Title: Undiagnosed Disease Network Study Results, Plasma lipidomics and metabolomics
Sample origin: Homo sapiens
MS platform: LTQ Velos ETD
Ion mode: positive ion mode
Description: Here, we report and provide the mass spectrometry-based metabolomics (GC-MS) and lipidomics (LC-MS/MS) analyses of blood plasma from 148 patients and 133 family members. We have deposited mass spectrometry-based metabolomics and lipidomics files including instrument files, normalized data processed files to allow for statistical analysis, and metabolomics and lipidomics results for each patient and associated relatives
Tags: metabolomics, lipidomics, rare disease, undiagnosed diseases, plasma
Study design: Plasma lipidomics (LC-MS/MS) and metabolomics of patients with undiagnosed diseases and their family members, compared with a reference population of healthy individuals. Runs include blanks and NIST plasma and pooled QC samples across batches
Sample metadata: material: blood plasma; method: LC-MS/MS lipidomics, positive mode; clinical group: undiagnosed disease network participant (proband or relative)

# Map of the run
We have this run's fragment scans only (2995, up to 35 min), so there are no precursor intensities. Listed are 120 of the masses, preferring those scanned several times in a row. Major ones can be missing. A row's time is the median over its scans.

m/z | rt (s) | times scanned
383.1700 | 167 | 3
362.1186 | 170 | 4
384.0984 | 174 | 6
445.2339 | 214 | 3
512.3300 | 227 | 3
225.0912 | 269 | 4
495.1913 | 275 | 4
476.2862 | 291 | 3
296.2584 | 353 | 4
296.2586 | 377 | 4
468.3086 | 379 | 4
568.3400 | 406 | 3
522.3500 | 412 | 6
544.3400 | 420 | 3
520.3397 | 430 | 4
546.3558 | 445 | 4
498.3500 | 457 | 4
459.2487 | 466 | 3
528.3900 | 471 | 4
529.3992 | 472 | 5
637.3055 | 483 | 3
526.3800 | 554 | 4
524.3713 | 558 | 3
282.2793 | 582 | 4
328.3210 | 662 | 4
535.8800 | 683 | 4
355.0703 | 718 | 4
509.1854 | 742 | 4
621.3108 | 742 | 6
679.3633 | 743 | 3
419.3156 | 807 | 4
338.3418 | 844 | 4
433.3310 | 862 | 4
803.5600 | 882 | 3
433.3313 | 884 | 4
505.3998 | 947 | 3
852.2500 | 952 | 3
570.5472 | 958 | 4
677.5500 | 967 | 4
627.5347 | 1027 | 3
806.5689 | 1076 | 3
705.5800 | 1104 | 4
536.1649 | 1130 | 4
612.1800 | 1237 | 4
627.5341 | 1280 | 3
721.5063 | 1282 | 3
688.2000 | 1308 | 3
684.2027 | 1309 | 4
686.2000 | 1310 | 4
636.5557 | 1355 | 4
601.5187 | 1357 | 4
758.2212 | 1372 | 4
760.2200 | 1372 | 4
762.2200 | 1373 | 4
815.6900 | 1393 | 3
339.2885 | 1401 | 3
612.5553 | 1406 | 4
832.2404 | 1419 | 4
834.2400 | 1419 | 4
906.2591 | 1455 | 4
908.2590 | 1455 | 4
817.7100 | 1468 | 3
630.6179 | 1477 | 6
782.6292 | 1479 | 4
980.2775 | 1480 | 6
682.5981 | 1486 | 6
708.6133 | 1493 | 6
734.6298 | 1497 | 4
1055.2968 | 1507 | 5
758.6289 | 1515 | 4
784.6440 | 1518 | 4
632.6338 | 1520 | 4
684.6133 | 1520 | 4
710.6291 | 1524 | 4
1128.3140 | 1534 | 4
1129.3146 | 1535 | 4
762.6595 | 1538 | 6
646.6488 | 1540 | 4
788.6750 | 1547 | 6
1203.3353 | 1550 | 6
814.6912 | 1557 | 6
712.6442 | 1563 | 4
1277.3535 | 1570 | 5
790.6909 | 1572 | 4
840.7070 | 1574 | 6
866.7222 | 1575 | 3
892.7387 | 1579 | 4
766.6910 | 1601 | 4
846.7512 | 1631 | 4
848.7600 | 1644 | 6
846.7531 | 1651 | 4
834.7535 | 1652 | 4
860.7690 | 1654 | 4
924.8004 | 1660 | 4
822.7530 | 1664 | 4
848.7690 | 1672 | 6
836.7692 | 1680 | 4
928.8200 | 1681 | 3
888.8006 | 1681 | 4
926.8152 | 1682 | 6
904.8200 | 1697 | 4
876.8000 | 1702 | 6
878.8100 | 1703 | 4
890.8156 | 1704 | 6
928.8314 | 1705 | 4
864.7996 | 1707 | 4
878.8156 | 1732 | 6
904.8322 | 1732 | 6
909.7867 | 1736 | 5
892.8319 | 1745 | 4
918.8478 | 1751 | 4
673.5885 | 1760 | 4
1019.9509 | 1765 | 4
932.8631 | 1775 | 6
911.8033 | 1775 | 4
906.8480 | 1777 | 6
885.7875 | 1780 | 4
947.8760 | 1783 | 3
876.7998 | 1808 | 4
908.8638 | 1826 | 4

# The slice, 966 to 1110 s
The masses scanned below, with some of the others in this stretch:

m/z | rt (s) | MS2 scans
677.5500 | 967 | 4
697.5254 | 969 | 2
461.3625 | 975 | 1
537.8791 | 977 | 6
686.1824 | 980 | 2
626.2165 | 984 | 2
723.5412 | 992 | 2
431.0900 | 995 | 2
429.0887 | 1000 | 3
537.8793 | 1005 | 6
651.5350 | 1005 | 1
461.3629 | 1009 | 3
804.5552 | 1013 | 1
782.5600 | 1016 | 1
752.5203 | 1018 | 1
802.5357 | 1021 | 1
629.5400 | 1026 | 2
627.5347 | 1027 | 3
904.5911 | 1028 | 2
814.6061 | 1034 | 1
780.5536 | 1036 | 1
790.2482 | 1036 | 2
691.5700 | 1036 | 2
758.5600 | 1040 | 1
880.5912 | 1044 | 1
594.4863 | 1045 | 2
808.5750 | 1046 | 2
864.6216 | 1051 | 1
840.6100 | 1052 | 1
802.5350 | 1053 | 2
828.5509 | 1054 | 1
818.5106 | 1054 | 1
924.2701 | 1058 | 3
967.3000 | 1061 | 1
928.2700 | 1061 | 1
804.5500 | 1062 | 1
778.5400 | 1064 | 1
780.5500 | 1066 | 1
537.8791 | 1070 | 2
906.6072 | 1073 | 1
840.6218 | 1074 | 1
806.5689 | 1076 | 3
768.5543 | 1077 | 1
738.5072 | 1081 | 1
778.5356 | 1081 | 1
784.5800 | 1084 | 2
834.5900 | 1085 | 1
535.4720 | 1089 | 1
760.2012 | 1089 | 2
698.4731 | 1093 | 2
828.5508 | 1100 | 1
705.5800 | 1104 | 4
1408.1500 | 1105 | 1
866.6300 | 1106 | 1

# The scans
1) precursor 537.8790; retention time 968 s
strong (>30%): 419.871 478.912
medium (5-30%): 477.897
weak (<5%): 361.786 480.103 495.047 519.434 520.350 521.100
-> Reads as inorganic or metal-containing ion. Confidence 0.65.

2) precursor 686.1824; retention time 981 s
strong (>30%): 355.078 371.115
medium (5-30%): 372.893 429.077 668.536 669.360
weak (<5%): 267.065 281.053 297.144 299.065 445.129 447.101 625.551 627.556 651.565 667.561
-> Reads as siloxane background ion. This scan alone may not settle the call. Confidence 0.93.

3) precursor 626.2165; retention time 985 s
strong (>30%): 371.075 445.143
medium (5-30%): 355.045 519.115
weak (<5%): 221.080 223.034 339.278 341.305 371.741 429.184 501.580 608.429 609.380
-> Reads as siloxane background ion. This scan alone may not settle the call. Confidence 0.93.

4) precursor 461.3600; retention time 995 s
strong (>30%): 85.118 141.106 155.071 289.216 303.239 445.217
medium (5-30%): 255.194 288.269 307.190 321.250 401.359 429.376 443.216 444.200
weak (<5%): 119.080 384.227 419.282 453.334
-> Tentative composition C29H49O4+. This scan alone may not settle the call. Much of the strong signal is not assigned to this ion.

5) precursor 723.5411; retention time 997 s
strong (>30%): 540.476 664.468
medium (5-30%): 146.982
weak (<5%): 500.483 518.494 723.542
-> Mass differences fit C3H9N to 664.468. Fragments: 664.468 C36H68NNaO6P+, 146.982 C2H5NaO4P+. A weak lead: SM 34:2;O2, C39H77N2O6P, [M+Na]+. Confidence 0.54.

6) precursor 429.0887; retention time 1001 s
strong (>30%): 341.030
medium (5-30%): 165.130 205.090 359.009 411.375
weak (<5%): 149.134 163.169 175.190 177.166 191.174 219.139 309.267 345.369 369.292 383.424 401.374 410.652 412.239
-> Reads as siloxane background ion. This scan alone may not settle the call. Confidence 0.93.

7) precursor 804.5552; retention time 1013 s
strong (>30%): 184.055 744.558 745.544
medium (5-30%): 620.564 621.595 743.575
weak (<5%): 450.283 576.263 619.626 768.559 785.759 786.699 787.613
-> Tentative composition C46H79NO8P+. This scan alone may not settle the call.

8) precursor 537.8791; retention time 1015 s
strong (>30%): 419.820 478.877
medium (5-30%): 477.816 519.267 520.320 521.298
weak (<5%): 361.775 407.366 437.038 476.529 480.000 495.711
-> Reads as inorganic or metal-containing ion. Confidence 0.65.

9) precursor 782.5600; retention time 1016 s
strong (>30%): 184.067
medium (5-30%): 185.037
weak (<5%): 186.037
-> Tentative composition C44H79NO8P+. The selected precursor is its M+2 isotope peak.

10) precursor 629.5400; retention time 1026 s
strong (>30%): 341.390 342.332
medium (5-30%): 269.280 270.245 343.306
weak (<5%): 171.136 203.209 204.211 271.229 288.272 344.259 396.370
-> Tentative composition C41H71O4+. The selected precursor is its M+2 isotope peak.

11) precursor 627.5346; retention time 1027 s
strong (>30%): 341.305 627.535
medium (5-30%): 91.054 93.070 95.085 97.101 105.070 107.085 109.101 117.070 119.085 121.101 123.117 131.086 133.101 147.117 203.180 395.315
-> Assigned ions: 341.305 C21H41O3+, 203.180 C15H23+, 119.085 C9H11+, 95.085 C7H11+. Tentative composition C41H71O4+.

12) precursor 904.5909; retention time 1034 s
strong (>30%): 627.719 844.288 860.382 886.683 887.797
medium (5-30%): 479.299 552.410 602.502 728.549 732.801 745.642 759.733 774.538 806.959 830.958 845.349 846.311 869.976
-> Assigned product ions: 552.410 C28H58NO9+, 479.299 C27H43O7+. Tentative composition C47H87NO13P+. Much of the strong signal is not assigned to this ion.

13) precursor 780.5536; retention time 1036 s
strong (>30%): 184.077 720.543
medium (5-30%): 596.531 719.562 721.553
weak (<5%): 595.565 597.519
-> Tentative composition C44H79NO8P+.

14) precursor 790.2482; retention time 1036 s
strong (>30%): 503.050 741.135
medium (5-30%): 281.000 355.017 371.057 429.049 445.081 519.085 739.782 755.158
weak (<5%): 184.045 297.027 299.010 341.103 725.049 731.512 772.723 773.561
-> Reads as siloxane background ion. This scan alone may not settle the call. Confidence 0.93.

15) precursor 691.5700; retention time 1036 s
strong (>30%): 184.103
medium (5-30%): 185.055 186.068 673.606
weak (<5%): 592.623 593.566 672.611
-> Tentative composition C38H80N2O6P+. This scan alone may not settle the call.

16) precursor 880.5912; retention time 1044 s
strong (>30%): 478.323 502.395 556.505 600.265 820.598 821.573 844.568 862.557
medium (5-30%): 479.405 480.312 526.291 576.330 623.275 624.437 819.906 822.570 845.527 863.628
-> Tentative composition C45H87NO13P+. This scan alone may not settle the call. Confidence 0.75.

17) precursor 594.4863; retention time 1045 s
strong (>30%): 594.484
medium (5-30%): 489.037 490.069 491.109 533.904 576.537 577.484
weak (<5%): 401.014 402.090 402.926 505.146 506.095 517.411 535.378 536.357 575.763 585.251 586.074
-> Composition C32H69NO6P+; not identified further. This scan alone may not settle the call.

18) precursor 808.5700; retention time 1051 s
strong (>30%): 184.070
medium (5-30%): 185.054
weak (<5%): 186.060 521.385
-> Tentative composition C42H83NO11P+. This scan alone may not settle the call.

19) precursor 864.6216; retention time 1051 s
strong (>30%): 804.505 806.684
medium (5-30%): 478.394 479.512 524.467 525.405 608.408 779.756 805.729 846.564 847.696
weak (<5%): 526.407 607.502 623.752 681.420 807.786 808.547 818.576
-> Tentative composition C46H90NO11S+. This scan alone may not settle the call. Much of the strong signal is not assigned to this ion.

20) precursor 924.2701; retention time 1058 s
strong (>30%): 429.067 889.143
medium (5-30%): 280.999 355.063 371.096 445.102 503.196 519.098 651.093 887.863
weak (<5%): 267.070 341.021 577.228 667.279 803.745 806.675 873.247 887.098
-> Reads as siloxane background ion. This scan alone may not settle the call. Confidence 0.93.

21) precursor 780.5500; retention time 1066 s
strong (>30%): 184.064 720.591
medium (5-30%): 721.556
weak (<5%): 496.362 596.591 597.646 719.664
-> Tentative composition C44H79NO8P+. Confidence 0.87. Likely class: Glycerophospholipids.

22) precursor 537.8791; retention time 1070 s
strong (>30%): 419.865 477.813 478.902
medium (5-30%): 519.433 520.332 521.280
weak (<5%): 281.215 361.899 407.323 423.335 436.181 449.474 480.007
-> Reads as inorganic or metal-containing ion. Confidence 0.80.

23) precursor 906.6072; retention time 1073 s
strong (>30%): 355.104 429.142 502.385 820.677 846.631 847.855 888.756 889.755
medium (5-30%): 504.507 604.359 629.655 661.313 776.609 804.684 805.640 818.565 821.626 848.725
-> Tentative composition C47H89NO13P+. Another ion of the same compound would help confirm this.

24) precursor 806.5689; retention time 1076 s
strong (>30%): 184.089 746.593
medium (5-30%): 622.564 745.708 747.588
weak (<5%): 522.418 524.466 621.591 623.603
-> Tentative composition C46H81NO8P+. This scan alone may not settle the call. Confidence 0.71.

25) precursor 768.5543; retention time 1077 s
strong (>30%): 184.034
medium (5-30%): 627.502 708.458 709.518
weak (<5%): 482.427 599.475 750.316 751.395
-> Tentative composition C43H79NO8P+. This scan alone may not settle the call.

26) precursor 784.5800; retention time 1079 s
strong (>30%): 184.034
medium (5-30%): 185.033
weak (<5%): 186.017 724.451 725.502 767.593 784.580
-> Tentative composition C44H83NO8P+. This scan alone may not settle the call.

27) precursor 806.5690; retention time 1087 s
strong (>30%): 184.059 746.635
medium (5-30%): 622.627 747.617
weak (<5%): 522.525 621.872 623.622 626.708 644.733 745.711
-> Tentative composition C46H81NO8P+. This scan alone may not settle the call.

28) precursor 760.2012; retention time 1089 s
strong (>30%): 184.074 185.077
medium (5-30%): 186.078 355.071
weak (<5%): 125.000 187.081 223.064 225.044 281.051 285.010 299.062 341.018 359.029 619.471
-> Reads as siloxane background ion. This scan alone may not settle the call. Confidence 0.93.

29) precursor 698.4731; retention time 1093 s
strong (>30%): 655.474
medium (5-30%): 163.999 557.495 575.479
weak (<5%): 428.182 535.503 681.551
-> Composition C36H70NNaO8P+; not identified further. This scan alone may not settle the call. Much of the strong signal is not assigned to this ion.

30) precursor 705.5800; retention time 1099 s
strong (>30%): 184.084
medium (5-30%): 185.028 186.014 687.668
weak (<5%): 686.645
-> Tentative composition C40H82O7P+. This scan alone may not settle the call.

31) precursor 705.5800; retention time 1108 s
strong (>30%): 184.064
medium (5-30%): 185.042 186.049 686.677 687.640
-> Tentative composition C40H82O7P+. This scan alone may not settle the call. Confidence 0.74.

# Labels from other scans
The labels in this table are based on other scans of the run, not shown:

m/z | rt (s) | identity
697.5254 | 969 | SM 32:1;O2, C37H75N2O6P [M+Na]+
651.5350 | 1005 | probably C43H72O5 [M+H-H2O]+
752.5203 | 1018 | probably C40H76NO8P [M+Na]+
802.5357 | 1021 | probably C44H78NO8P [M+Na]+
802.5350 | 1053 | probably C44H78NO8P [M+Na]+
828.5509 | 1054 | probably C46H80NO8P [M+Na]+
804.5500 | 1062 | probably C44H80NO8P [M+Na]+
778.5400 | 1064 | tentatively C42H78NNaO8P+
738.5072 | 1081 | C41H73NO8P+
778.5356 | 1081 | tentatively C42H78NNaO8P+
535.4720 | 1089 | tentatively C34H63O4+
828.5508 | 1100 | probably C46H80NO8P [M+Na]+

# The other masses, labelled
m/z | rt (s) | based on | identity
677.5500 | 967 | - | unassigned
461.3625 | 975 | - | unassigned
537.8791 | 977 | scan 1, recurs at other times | probably an inorganic or metal-containing ion (perhaps background, or a peak's tail)
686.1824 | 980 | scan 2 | probably a siloxane background ion
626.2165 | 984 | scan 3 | probably a siloxane background ion
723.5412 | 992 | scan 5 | tentatively SM 34:2;O2, C39H77N2O6P [M+Na]+
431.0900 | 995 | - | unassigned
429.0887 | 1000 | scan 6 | probably a siloxane background ion
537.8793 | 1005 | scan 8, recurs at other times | probably an inorganic or metal-containing ion (perhaps background, or a peak's tail)
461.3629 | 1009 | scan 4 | tentatively C29H49O4+ (the spectrum may be mixed)
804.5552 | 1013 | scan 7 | tentatively C46H79NO8P+
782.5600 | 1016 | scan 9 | perhaps an isotope peak of C44H79NO8P+
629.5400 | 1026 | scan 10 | perhaps an isotope peak of C41H71O4+
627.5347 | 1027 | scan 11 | tentatively C41H71O4+
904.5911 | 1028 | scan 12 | tentatively C47H87NO13P+ (the spectrum may be mixed)
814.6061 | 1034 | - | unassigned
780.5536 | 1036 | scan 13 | tentatively C44H79NO8P+
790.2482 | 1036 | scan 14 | probably a siloxane background ion
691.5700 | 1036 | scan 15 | tentatively C38H80N2O6P+
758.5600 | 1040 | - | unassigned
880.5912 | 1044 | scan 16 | tentatively C45H87NO13P+
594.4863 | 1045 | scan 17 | probably C32H69NO6P+
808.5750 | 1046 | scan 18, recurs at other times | tentatively C42H83NO11P+ (perhaps background, or a peak's tail)
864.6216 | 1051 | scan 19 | tentatively C46H90NO11S+ (the spectrum may be mixed)
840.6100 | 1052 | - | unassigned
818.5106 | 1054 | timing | probably [M+K]+ of the molecule that gives 802.5350 (C44H78NO8P)
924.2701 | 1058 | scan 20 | probably a siloxane background ion
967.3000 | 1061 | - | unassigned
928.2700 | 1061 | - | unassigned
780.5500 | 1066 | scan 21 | tentatively C44H79NO8P+
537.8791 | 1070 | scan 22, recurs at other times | probably an inorganic or metal-containing ion (perhaps background, or a peak's tail)
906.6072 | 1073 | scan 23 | tentatively C47H89NO13P+
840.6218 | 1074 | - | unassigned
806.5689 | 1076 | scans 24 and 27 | tentatively C46H81NO8P+
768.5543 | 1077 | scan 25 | tentatively C43H79NO8P+
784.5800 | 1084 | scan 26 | tentatively C44H83NO8P+
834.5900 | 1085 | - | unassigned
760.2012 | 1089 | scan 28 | probably a siloxane background ion
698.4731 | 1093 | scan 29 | probably C36H70NNaO8P+ (the spectrum may be mixed)
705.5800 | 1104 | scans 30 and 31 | tentatively C40H82O7P+
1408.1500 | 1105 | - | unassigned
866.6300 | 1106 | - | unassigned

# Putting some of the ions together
- At 1053 s, 2 masses probably come from one molecule, C44H78NO8P: 802.5350 [M+Na]+ and 818.5106 [M+K]+.